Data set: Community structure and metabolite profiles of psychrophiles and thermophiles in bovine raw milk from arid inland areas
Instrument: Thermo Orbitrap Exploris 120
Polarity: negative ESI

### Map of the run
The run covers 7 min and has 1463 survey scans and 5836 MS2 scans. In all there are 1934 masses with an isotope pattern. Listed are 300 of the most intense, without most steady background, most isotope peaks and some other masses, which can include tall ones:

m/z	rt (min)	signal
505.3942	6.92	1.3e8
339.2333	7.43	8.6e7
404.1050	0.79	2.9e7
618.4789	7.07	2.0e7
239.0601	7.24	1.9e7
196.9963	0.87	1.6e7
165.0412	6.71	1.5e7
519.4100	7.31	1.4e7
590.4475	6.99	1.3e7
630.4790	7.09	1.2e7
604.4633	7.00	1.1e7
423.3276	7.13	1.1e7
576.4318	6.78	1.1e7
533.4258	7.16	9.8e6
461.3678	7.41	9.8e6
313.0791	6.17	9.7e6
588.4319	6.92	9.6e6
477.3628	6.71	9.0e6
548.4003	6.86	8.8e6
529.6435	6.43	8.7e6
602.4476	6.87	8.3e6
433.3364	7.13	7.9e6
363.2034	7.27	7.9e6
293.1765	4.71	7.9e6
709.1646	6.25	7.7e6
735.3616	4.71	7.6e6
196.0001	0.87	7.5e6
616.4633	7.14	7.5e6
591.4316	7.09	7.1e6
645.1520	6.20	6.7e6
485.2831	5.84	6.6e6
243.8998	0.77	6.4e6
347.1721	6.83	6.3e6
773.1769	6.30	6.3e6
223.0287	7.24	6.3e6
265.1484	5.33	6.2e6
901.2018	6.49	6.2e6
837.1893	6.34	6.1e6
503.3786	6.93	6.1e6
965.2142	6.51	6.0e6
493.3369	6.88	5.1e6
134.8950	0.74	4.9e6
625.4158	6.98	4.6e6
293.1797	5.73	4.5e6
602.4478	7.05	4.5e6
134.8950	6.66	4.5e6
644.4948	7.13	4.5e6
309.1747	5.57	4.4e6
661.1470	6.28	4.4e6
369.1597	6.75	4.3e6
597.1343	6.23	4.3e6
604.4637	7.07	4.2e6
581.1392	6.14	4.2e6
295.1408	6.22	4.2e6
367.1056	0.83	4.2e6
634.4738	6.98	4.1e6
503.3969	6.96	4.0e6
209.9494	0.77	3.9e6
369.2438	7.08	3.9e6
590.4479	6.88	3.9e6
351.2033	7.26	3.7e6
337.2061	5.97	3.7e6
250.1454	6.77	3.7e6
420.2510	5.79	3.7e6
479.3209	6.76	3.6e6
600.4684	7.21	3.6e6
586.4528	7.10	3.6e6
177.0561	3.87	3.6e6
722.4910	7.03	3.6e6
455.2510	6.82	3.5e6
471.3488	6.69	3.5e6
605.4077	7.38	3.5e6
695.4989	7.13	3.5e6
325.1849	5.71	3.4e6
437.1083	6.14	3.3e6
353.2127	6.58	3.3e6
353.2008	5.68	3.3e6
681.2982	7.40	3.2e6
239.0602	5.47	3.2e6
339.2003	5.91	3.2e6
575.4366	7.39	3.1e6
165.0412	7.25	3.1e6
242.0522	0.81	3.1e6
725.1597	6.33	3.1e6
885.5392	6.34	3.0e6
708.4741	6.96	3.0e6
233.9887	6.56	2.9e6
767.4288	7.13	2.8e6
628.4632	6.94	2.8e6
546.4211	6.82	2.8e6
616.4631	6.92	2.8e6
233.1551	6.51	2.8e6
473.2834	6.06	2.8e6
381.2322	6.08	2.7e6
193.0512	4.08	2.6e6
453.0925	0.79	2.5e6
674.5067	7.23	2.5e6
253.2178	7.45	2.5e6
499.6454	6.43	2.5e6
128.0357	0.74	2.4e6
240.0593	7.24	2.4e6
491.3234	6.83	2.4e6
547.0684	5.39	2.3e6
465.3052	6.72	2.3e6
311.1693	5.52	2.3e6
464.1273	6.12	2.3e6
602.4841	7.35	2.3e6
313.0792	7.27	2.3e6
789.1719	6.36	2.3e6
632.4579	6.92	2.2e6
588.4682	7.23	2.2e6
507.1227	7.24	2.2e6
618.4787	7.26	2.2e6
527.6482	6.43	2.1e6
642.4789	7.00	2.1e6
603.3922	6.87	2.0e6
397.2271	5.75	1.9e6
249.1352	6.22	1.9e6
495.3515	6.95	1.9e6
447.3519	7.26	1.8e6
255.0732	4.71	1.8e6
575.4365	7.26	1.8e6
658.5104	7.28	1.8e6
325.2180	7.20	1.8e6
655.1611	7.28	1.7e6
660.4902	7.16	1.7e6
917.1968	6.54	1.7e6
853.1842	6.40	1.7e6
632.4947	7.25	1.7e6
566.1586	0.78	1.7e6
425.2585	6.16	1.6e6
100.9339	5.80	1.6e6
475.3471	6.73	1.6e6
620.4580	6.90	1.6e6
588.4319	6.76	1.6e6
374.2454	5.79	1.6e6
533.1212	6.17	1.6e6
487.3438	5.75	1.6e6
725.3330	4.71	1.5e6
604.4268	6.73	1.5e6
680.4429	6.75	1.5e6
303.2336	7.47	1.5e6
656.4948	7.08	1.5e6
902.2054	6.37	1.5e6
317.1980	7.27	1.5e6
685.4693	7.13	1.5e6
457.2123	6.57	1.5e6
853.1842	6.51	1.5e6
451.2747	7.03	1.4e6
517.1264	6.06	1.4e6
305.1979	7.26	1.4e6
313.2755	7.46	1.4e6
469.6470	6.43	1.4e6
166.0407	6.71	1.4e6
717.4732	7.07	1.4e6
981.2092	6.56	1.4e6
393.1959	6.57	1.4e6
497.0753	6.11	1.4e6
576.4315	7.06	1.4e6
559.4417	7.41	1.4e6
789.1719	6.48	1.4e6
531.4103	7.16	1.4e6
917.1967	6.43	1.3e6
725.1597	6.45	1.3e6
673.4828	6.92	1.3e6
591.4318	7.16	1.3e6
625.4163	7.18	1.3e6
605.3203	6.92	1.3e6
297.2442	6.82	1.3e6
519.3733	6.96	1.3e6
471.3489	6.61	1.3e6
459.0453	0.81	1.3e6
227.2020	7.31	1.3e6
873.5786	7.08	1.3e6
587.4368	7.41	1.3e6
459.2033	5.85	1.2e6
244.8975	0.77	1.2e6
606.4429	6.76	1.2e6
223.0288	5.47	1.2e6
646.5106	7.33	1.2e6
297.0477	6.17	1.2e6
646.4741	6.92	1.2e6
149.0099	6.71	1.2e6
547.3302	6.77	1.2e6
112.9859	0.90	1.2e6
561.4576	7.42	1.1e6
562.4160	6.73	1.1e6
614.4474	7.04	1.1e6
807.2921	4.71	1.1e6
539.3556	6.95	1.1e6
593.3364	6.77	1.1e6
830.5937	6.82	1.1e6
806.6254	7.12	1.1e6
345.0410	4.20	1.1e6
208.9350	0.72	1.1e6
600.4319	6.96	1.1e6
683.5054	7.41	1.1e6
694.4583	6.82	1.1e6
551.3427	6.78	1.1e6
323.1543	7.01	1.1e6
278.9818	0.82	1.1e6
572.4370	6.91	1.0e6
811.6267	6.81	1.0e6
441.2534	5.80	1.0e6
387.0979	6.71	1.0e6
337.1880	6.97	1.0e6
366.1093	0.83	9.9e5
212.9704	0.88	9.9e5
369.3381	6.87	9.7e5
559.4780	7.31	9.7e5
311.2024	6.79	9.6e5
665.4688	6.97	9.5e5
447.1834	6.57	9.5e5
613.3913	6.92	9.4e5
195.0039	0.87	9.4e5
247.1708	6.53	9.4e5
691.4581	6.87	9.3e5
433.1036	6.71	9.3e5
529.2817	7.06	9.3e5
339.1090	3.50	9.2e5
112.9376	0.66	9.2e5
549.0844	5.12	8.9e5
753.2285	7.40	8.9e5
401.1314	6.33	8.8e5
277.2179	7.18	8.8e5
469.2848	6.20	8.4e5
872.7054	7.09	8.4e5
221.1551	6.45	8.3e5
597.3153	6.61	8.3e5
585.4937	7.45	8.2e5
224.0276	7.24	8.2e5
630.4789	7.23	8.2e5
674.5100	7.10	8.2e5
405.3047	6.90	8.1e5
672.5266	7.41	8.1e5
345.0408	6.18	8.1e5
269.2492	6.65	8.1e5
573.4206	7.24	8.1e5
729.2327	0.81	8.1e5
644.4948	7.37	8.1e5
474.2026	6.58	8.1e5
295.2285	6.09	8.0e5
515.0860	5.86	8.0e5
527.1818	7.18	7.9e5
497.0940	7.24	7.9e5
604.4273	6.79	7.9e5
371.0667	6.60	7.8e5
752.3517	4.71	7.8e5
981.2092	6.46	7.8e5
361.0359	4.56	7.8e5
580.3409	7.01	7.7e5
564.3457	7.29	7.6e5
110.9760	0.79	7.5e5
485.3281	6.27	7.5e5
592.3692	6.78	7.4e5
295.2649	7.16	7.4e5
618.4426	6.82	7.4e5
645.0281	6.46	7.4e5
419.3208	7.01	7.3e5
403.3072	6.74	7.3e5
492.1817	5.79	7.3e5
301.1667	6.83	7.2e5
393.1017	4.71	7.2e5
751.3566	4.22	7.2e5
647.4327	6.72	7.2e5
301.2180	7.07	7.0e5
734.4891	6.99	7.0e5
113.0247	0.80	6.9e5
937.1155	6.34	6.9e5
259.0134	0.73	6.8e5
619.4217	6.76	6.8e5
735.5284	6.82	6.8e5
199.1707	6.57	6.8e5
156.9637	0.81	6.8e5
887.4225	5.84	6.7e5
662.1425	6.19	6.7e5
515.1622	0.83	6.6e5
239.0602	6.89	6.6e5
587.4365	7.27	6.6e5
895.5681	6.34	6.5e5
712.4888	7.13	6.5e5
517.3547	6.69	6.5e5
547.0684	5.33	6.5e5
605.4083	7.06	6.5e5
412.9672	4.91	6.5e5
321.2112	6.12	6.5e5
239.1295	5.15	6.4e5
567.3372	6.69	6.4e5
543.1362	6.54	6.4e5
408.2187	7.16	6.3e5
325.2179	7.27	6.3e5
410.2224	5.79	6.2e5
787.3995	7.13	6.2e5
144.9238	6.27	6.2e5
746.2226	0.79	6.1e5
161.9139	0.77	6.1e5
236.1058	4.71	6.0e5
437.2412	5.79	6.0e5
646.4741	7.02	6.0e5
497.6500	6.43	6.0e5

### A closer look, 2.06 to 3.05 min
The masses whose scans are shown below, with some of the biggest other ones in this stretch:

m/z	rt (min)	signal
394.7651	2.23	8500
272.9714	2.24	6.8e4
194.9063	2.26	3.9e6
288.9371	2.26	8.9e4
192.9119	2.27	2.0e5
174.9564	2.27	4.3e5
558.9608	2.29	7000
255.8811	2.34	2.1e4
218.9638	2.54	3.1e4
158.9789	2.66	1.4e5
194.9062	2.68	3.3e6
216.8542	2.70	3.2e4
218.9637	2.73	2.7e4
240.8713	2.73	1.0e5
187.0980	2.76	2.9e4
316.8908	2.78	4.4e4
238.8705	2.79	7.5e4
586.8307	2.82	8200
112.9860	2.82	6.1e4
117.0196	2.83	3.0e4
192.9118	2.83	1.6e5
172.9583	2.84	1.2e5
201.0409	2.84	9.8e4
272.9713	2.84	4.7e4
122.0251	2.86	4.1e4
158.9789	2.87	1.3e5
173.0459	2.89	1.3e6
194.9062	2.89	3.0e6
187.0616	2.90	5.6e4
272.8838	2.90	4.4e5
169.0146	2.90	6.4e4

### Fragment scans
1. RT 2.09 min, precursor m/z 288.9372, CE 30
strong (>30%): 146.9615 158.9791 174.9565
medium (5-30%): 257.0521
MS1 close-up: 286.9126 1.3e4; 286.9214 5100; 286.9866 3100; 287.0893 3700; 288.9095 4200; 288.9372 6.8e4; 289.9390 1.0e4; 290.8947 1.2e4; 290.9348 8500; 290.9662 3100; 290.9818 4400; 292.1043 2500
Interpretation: Reads as inorganic or metal-containing ion.

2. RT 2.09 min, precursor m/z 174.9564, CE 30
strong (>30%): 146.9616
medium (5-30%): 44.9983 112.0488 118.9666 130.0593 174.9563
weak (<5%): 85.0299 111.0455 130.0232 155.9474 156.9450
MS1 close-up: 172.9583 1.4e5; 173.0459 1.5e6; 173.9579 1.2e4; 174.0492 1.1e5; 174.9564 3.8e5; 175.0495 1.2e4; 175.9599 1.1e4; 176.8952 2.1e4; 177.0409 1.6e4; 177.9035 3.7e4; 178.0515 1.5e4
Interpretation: Reads as inorganic or metal-containing ion.

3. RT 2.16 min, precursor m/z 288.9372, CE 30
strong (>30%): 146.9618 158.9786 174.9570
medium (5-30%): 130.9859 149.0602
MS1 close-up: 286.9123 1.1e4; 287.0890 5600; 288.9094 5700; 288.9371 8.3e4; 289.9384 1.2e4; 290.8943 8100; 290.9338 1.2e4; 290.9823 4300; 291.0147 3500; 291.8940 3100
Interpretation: Reads as inorganic or metal-containing ion.

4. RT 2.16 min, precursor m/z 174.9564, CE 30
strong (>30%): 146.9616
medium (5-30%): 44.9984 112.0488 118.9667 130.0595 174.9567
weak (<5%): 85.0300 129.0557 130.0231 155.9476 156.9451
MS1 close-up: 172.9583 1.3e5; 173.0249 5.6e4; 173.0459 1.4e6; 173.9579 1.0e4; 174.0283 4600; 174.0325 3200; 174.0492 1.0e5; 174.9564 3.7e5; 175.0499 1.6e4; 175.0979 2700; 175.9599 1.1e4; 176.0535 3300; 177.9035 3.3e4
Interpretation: Reads as inorganic or metal-containing ion. A better scan would help confirm this.

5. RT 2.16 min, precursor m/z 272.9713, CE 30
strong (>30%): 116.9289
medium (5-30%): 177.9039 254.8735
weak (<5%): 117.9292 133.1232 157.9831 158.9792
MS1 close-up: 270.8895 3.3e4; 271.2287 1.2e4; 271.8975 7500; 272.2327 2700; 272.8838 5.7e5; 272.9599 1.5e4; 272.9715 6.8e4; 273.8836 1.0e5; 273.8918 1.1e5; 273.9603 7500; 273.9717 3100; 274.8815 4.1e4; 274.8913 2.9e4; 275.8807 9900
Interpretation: Reads as inorganic or metal-containing ion. The spectrum may be mixed.

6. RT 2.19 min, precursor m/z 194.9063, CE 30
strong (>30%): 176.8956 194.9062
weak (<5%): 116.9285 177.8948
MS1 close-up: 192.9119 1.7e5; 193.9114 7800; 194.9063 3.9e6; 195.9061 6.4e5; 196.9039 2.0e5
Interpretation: Reads as inorganic or metal-containing ion.

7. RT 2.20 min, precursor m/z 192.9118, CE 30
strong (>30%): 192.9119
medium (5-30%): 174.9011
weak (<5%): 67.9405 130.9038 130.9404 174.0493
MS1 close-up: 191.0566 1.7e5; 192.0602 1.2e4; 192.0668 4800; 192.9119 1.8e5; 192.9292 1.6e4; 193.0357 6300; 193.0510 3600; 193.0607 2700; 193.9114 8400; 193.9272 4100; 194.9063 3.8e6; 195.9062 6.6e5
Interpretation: Reads as inorganic or metal-containing ion.

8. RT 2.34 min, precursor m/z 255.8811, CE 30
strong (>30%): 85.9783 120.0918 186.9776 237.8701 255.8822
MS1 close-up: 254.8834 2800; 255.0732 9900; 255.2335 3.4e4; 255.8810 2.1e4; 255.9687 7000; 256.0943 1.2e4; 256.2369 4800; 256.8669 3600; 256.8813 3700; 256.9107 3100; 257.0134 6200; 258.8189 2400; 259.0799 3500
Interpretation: Reads as inorganic or metal-containing ion. The spectrum may be mixed.

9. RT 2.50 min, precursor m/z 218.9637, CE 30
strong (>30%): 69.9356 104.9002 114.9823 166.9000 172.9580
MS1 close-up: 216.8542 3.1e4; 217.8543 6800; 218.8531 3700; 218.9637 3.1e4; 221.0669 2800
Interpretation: Reads as inorganic or metal-containing ion.

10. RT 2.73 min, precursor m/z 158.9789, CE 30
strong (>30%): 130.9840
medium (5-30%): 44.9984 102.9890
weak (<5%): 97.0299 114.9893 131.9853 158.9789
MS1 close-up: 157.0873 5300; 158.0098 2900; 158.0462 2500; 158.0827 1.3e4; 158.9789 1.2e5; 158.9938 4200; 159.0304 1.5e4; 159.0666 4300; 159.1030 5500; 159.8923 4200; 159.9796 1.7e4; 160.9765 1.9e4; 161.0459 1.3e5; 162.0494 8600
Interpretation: Likely magnesium adduct ion: MgC3H3O6-.

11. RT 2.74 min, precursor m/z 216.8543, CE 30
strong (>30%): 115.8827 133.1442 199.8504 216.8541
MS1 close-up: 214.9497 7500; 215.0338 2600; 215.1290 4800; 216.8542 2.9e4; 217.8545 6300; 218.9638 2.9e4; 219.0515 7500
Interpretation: Reads as inorganic or metal-containing ion. A better scan would help confirm this.

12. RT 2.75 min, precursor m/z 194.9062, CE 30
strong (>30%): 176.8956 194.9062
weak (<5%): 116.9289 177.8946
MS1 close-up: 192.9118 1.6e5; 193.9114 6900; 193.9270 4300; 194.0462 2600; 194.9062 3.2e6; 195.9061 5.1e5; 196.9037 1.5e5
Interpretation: Reads as inorganic or metal-containing ion.

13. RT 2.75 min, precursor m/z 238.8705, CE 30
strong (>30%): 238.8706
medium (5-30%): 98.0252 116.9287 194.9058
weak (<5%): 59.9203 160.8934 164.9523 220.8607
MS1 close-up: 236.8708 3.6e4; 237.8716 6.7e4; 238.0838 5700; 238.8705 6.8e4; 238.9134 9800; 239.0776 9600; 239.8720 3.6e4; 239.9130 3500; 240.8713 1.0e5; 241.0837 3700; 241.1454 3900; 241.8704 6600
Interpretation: Reads as inorganic or metal-containing ion.

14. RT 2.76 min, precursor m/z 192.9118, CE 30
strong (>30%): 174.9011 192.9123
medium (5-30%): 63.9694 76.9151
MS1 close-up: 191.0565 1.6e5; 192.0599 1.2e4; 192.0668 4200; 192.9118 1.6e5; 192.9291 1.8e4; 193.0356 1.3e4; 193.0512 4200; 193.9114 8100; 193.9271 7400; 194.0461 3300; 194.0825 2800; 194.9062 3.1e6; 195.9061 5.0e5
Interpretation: Reads as inorganic or metal-containing ion. A better scan would help confirm this.

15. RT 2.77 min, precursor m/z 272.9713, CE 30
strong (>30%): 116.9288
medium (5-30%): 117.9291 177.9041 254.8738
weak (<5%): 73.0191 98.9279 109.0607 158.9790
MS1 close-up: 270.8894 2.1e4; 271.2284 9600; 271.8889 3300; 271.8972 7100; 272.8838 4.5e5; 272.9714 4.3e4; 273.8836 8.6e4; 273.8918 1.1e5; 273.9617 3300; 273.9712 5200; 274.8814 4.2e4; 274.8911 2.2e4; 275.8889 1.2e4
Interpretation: Reads as inorganic or metal-containing ion. The spectrum may be mixed.

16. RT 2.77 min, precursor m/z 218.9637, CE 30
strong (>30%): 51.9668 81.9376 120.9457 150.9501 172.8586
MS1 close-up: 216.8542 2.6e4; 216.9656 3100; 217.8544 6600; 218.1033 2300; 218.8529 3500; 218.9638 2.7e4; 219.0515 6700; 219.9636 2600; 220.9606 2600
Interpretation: Reads as inorganic or metal-containing ion.

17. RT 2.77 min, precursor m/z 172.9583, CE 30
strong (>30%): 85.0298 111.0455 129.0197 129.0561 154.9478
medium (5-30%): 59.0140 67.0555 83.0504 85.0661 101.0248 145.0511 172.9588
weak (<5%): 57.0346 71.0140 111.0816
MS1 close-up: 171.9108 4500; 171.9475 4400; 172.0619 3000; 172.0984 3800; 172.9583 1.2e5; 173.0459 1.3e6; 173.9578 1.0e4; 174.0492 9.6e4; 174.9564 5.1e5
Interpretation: Mass differences fit H2O to 154.9478. The spectrum may be mixed.

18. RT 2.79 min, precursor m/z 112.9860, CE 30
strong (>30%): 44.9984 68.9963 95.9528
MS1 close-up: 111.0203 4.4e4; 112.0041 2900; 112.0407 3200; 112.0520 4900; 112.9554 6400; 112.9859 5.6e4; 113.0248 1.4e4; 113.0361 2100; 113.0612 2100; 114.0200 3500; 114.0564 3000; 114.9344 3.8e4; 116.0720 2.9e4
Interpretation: Ion formula C2F3O2-; adduct and structure open. Some main peaks are unassigned, so the spectrum may be mixed.

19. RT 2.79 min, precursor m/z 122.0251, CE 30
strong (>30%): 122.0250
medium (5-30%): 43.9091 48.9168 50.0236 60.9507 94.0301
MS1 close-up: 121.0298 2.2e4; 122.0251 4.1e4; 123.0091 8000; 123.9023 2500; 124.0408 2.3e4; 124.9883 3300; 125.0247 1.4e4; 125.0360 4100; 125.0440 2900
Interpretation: Likely formula C6H5NO2 ([M-H]-, ion C6H4NO2-).

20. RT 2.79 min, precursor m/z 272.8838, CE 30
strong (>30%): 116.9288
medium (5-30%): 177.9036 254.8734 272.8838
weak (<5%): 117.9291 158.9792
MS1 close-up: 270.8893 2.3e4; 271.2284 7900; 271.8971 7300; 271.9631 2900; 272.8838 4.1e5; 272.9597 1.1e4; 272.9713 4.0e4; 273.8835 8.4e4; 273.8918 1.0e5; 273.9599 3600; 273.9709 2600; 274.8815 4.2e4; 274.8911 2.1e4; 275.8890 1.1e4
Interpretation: Reads as inorganic or metal-containing ion.

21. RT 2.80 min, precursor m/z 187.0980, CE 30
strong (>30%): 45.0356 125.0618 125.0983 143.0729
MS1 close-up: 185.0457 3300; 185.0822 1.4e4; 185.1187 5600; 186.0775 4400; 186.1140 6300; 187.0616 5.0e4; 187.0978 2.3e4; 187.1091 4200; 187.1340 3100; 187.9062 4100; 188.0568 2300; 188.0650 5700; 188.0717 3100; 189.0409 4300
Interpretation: Likely formula C9H16O4 ([M-H]-, ion C9H15O4-). The spectrum may be mixed.
Annotated peaks: 45.0356 = C2H5O-; 125.0618 = C7H9O2- loss of C2H6O2; 125.0983 = C8H13O- loss of CH2O3

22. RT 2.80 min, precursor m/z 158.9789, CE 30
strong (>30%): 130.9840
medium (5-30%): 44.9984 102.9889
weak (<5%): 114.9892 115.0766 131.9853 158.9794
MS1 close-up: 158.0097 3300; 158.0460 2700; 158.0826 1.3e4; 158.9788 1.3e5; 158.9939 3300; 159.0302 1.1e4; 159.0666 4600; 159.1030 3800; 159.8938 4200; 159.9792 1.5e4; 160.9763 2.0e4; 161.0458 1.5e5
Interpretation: Likely magnesium adduct ion: MgC3H3O6-.

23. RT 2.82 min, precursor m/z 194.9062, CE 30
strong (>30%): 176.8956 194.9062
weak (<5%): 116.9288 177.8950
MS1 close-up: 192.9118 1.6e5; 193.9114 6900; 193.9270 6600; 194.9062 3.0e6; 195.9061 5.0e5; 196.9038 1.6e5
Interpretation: Reads as inorganic or metal-containing ion.

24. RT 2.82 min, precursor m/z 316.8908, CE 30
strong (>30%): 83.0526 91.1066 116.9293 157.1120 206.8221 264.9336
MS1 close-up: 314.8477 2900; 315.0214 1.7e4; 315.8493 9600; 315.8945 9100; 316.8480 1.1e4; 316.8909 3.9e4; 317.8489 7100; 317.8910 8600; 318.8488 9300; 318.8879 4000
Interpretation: Reads as inorganic or metal-containing ion. A better scan would help confirm this.

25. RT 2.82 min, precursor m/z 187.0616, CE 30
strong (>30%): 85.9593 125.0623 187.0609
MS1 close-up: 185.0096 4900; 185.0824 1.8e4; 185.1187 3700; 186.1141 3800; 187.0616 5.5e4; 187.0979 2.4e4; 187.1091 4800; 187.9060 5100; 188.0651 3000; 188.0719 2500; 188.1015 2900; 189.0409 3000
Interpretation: Ion formula C8H11O5-; adduct and structure open. A better scan would help confirm this.

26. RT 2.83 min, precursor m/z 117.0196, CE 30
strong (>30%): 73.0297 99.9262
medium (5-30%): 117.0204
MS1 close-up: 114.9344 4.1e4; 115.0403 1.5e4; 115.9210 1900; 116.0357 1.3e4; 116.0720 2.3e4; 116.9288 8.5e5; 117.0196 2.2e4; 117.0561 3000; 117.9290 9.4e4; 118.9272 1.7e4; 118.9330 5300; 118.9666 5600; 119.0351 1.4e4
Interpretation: [M-H]- of C4H6O4, probably Succinic acid, O=C(O)CCC(=O)O. The spectrum may be mixed.

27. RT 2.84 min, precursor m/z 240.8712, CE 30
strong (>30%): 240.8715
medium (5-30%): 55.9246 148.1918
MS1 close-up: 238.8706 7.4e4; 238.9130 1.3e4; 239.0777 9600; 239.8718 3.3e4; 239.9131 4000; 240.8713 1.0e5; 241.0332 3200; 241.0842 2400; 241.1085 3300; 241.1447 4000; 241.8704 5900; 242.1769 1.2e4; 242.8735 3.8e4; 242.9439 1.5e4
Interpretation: Reads as inorganic or metal-containing ion. A better scan would help confirm this.

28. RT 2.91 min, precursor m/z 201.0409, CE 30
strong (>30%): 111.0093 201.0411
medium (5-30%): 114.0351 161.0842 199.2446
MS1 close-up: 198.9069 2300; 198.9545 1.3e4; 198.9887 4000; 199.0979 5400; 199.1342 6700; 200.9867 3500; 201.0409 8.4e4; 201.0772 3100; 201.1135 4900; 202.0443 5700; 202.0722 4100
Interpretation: Ion formula C8H9O6-; adduct and structure open.
Possible structures for C8H10O6 [M-H]- (probability): 10% Ethyl aconitate, CCOC(=O)C=C(CC(=O)O)C(=O)O; 3% COC(=O)C1C2OC2C(O)C2OC21O; 87% none of these
Annotated peaks: 111.0093 = C5H3O3- loss of C3H6O3; 201.0411 = C8H9O6- precursor

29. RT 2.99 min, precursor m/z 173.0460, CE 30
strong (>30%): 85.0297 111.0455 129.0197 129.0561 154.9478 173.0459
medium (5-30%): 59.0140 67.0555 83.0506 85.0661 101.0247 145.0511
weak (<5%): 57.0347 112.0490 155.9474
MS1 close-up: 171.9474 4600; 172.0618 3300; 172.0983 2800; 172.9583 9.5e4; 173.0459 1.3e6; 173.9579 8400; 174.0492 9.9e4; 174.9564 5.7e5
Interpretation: Ion formula C7H9O5-; adduct and structure open.
Annotated peaks: 59.0140 = C2H3O2-; 67.0555 = C5H7-; 83.0506 = C5H7O- loss of C2H2O4; 85.0297 = C4H5O2- loss of C3H4O3; 85.0661 = C5H9O- loss of C2O4; 101.0247 = C4H5O3- loss of C3H4O2; 111.0455 = C6H7O2- loss of CH2O3; 129.0197 = C5H5O4- loss of C2H4O; 129.0561 = C6H9O3- loss of CO2; 145.0511 = C6H9O4- loss of CO; 173.0459 = C7H9O5- precursor

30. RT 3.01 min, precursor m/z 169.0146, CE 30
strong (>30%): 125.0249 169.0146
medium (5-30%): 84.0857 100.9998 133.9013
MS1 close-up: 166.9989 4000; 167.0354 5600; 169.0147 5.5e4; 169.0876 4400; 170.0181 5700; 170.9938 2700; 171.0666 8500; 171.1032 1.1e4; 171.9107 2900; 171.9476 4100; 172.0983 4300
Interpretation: Likely formula C7H6O5 ([M-H]-, ion C7H5O5-).
Annotated peaks: 125.0249 = C6H5O3- loss of CO2; 169.0146 = C7H5O5- precursor

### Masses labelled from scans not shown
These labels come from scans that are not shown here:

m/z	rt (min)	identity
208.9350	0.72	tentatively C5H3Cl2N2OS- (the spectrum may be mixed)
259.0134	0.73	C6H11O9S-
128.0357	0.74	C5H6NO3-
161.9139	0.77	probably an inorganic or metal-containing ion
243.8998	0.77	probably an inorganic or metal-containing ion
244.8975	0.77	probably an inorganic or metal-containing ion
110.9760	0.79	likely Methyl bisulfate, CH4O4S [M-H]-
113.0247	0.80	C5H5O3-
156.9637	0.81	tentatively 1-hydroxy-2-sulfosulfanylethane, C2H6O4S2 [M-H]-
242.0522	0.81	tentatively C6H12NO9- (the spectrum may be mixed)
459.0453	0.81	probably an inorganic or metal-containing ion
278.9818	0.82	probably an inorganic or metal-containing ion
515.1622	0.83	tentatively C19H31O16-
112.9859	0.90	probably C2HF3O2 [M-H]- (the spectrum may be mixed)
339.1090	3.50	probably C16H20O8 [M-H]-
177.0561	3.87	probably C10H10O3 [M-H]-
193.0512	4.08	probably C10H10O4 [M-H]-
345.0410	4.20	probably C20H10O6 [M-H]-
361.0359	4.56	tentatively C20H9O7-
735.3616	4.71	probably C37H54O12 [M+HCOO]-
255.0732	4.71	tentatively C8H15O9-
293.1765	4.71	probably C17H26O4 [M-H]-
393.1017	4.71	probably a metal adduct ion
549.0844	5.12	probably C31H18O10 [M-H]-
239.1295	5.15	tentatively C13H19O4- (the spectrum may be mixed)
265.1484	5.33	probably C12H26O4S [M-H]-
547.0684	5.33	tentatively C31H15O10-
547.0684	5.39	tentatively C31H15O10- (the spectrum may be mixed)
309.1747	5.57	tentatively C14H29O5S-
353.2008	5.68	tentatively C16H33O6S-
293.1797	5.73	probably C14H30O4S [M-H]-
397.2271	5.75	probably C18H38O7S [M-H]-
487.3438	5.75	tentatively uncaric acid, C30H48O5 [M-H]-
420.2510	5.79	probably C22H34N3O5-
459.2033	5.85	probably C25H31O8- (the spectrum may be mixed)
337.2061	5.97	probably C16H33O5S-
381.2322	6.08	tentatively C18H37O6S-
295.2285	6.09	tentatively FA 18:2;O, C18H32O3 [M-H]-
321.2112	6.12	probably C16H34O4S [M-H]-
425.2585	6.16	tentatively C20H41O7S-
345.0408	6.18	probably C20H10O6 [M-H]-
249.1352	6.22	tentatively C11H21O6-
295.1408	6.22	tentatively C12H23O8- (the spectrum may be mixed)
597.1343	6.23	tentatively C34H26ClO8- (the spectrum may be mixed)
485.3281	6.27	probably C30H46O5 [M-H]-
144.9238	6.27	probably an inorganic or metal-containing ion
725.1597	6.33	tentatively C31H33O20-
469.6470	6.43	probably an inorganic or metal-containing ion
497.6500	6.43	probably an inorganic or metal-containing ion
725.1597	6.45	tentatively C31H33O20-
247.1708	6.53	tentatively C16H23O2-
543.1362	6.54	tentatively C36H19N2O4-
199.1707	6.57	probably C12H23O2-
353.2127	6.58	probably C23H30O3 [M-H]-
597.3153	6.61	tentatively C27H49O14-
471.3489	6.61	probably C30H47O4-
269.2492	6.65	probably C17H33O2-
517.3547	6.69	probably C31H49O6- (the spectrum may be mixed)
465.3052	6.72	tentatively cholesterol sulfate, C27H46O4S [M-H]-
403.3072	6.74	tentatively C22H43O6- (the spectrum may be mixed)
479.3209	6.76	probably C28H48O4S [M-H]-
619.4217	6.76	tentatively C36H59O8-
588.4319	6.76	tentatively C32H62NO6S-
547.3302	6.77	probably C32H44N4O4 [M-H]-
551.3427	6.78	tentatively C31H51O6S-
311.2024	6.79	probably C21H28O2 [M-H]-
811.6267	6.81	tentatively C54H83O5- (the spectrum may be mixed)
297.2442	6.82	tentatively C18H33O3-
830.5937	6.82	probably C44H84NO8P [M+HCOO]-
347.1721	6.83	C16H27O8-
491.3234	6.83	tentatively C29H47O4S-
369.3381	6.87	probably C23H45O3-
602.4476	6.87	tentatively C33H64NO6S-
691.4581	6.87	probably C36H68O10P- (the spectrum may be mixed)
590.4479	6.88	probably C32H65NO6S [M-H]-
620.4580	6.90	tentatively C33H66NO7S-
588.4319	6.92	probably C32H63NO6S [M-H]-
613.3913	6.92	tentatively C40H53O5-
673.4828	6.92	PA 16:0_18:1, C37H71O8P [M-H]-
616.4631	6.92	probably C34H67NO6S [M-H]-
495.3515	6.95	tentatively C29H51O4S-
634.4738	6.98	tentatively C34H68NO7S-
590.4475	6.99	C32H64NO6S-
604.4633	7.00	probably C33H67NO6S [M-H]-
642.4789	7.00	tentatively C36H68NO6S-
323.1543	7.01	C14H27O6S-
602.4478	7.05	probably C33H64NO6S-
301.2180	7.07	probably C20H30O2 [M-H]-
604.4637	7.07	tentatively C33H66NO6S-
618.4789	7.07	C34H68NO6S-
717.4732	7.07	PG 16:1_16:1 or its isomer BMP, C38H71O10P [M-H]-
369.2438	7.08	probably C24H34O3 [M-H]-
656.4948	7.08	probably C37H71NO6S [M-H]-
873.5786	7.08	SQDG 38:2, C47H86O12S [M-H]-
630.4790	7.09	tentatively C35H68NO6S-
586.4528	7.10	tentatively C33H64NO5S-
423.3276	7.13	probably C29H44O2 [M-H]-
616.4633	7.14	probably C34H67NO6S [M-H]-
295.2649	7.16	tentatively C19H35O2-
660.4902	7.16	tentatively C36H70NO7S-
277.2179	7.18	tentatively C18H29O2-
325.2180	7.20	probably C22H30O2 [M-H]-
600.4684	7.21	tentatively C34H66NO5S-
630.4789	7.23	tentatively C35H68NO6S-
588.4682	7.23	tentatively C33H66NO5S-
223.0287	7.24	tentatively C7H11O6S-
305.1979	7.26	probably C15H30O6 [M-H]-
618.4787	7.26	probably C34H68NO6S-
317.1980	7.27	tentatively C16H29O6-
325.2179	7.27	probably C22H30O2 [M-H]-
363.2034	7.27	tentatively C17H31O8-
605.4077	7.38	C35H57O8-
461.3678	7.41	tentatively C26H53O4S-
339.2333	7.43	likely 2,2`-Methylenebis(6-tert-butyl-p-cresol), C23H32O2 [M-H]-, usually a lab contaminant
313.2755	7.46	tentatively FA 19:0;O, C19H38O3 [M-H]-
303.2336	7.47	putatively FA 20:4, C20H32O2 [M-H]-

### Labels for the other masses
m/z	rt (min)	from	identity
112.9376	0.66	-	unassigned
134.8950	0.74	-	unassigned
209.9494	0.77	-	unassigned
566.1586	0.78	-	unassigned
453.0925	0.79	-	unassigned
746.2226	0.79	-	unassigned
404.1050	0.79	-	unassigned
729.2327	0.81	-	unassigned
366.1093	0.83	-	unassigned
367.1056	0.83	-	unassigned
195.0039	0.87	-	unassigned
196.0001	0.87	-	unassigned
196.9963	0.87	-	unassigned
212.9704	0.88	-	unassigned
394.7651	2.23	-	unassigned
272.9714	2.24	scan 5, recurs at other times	probably an inorganic or metal-containing ion (perhaps background, or a peak's tail)
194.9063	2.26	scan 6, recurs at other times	probably an inorganic or metal-containing ion (perhaps background, or a peak's tail)
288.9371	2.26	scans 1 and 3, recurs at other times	probably an inorganic or metal-containing ion (perhaps background, or a peak's tail)
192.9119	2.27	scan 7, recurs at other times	probably an inorganic or metal-containing ion (perhaps background, or a peak's tail)
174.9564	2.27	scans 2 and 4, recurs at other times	probably an inorganic or metal-containing ion (perhaps background, or a peak's tail)
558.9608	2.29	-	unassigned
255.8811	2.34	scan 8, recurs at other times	probably an inorganic or metal-containing ion (perhaps background, or a peak's tail)
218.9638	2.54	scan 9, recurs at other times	probably an inorganic or metal-containing ion (perhaps background, or a peak's tail)
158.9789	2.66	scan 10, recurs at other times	probably a magnesium adduct ion (perhaps background, or a peak's tail)
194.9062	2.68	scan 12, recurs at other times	probably an inorganic or metal-containing ion (perhaps background, or a peak's tail)
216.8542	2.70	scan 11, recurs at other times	probably an inorganic or metal-containing ion (perhaps background, or a peak's tail)
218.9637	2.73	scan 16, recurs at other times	probably an inorganic or metal-containing ion (perhaps background, or a peak's tail)
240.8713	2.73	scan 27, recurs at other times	probably an inorganic or metal-containing ion (perhaps background, or a peak's tail)
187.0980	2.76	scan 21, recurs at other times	probably C9H16O4 [M-H]- (the spectrum may be mixed) (perhaps background, or a peak's tail)
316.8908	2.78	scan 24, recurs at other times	probably an inorganic or metal-containing ion (perhaps background, or a peak's tail)
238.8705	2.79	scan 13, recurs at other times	probably an inorganic or metal-containing ion (perhaps background, or a peak's tail)
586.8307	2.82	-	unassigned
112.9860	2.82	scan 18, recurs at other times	probably C2F3O2- (the spectrum may be mixed) (perhaps background, or a peak's tail)
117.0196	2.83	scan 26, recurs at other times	likely Succinic acid, C4H6O4 [M-H]- (the spectrum may be mixed) (perhaps background, or a peak's tail)
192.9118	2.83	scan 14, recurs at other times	probably an inorganic or metal-containing ion (perhaps background, or a peak's tail)
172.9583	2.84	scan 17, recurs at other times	unassigned (perhaps background, or a peak's tail)
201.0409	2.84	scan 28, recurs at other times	C8H9O6- (perhaps background, or a peak's tail)
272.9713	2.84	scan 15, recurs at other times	probably an inorganic or metal-containing ion (perhaps background, or a peak's tail)
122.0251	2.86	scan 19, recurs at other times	probably C6H5NO2 [M-H]- (perhaps background, or a peak's tail)
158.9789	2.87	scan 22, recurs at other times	probably a magnesium adduct ion (perhaps background, or a peak's tail)
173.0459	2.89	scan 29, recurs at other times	C7H9O5- (perhaps background, or a peak's tail)
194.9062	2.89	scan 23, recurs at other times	probably an inorganic or metal-containing ion (perhaps background, or a peak's tail)
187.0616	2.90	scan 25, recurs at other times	probably C8H11O5- (perhaps background, or a peak's tail)
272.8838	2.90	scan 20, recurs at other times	probably an inorganic or metal-containing ion (perhaps background, or a peak's tail)
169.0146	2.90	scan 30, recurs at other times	probably C7H6O5 [M-H]- (perhaps background, or a peak's tail)
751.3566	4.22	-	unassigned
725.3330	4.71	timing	probably [M+Cl]- of the molecule that gives 735.3616 (C37H54O12)
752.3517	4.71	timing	probably [M+NO3]- of the molecule that gives 735.3616 (C37H54O12)
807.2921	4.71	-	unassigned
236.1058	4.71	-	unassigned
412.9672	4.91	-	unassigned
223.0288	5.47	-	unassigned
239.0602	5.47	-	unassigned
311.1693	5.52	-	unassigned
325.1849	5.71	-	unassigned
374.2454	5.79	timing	probably [M-H]- of the molecule that gives 420.2510 (C21H33N3O3)
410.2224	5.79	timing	probably [M+Cl]- of the molecule that gives 420.2510 (C21H33N3O3)
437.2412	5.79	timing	probably [M+NO3]- of the molecule that gives 420.2510 (C21H33N3O3)
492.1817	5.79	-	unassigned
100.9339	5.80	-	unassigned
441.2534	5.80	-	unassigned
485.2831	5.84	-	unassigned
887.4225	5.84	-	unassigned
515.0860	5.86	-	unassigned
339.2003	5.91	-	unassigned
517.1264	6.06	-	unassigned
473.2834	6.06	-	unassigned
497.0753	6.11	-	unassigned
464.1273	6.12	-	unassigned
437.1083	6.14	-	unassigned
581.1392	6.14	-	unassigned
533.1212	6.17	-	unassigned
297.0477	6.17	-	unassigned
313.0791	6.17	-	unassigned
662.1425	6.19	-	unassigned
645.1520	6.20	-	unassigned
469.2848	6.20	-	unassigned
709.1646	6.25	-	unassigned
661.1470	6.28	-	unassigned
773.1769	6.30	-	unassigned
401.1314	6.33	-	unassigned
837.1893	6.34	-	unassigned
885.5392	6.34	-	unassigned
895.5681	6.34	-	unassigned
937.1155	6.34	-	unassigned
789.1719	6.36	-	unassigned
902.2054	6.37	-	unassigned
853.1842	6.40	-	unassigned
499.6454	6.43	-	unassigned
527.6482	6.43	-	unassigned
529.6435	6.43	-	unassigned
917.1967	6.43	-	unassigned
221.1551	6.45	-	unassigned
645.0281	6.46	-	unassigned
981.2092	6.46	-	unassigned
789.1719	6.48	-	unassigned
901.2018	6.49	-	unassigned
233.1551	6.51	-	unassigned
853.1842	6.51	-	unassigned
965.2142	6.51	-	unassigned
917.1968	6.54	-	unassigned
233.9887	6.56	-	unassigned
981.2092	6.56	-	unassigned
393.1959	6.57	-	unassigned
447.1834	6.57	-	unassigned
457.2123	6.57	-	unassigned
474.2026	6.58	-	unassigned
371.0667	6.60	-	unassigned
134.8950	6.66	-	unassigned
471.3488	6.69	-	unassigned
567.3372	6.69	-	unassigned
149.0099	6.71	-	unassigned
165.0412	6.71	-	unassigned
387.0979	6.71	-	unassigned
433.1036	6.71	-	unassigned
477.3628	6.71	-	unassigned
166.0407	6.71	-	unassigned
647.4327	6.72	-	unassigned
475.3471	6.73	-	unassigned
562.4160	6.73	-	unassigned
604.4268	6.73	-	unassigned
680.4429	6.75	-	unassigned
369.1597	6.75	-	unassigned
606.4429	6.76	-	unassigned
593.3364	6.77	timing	probably [M+HCOO]- of the molecule that gives 547.3302 (C32H44N4O4)
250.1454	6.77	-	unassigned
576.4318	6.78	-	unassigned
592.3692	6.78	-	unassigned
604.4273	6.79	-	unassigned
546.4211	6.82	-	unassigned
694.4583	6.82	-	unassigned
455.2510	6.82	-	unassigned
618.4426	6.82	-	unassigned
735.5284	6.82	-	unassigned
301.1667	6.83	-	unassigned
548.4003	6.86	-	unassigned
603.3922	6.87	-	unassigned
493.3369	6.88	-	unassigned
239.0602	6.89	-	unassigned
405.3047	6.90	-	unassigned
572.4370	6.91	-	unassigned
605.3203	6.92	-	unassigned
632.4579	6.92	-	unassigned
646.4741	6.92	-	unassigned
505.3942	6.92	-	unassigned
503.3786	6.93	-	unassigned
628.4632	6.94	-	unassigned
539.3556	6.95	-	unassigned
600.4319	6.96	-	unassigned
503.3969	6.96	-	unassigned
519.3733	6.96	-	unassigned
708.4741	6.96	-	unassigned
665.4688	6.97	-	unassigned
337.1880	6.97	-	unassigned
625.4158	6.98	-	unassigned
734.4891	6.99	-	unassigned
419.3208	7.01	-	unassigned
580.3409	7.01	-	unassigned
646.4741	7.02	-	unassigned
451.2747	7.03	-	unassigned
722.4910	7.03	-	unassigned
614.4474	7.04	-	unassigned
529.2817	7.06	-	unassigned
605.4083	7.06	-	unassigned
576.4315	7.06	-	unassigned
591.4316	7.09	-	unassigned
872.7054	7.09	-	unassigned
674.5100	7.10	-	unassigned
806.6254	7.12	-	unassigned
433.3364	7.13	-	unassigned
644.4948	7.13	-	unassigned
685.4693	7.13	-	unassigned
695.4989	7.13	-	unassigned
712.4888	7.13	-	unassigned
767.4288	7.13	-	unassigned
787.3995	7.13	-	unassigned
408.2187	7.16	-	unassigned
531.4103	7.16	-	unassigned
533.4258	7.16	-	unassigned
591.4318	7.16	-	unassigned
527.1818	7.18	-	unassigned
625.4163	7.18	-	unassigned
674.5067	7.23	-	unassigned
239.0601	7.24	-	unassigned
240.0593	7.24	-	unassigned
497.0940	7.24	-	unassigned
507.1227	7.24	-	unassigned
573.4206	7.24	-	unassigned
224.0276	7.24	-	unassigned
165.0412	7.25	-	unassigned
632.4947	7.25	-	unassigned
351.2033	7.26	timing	probably [M+HCOO]- of the molecule that gives 305.1979 (C15H30O6)
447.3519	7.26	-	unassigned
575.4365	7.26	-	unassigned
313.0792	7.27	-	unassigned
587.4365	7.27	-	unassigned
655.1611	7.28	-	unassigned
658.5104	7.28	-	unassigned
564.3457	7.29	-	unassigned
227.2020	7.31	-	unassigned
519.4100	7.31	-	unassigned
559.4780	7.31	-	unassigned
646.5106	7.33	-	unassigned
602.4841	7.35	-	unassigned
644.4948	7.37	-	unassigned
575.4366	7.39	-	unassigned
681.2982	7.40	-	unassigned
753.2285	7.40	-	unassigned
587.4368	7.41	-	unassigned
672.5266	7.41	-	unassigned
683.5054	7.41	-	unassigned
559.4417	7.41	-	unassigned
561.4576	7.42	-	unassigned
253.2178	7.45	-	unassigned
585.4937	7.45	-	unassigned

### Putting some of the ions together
- At 4.71 min, 3 masses probably come from one molecule, C37H54O12: 735.3616 [M+HCOO]-, 725.3330 [M+Cl]- and 752.3517 [M+NO3]-.
- At 5.79 min, 4 masses probably come from one molecule, C21H33N3O3: 420.2510 [M+HCOO]-, 374.2454 [M-H]-, 410.2224 [M+Cl]- and 437.2412 [M+NO3]-.
- At 6.77 min, 2 masses probably come from one molecule, C32H44N4O4: 547.3302 [M-H]- and 593.3364 [M+HCOO]-.
- At 7.26 min, 2 masses probably come from one molecule, C15H30O6: 305.1979 [M-H]- and 351.2033 [M+HCOO]-.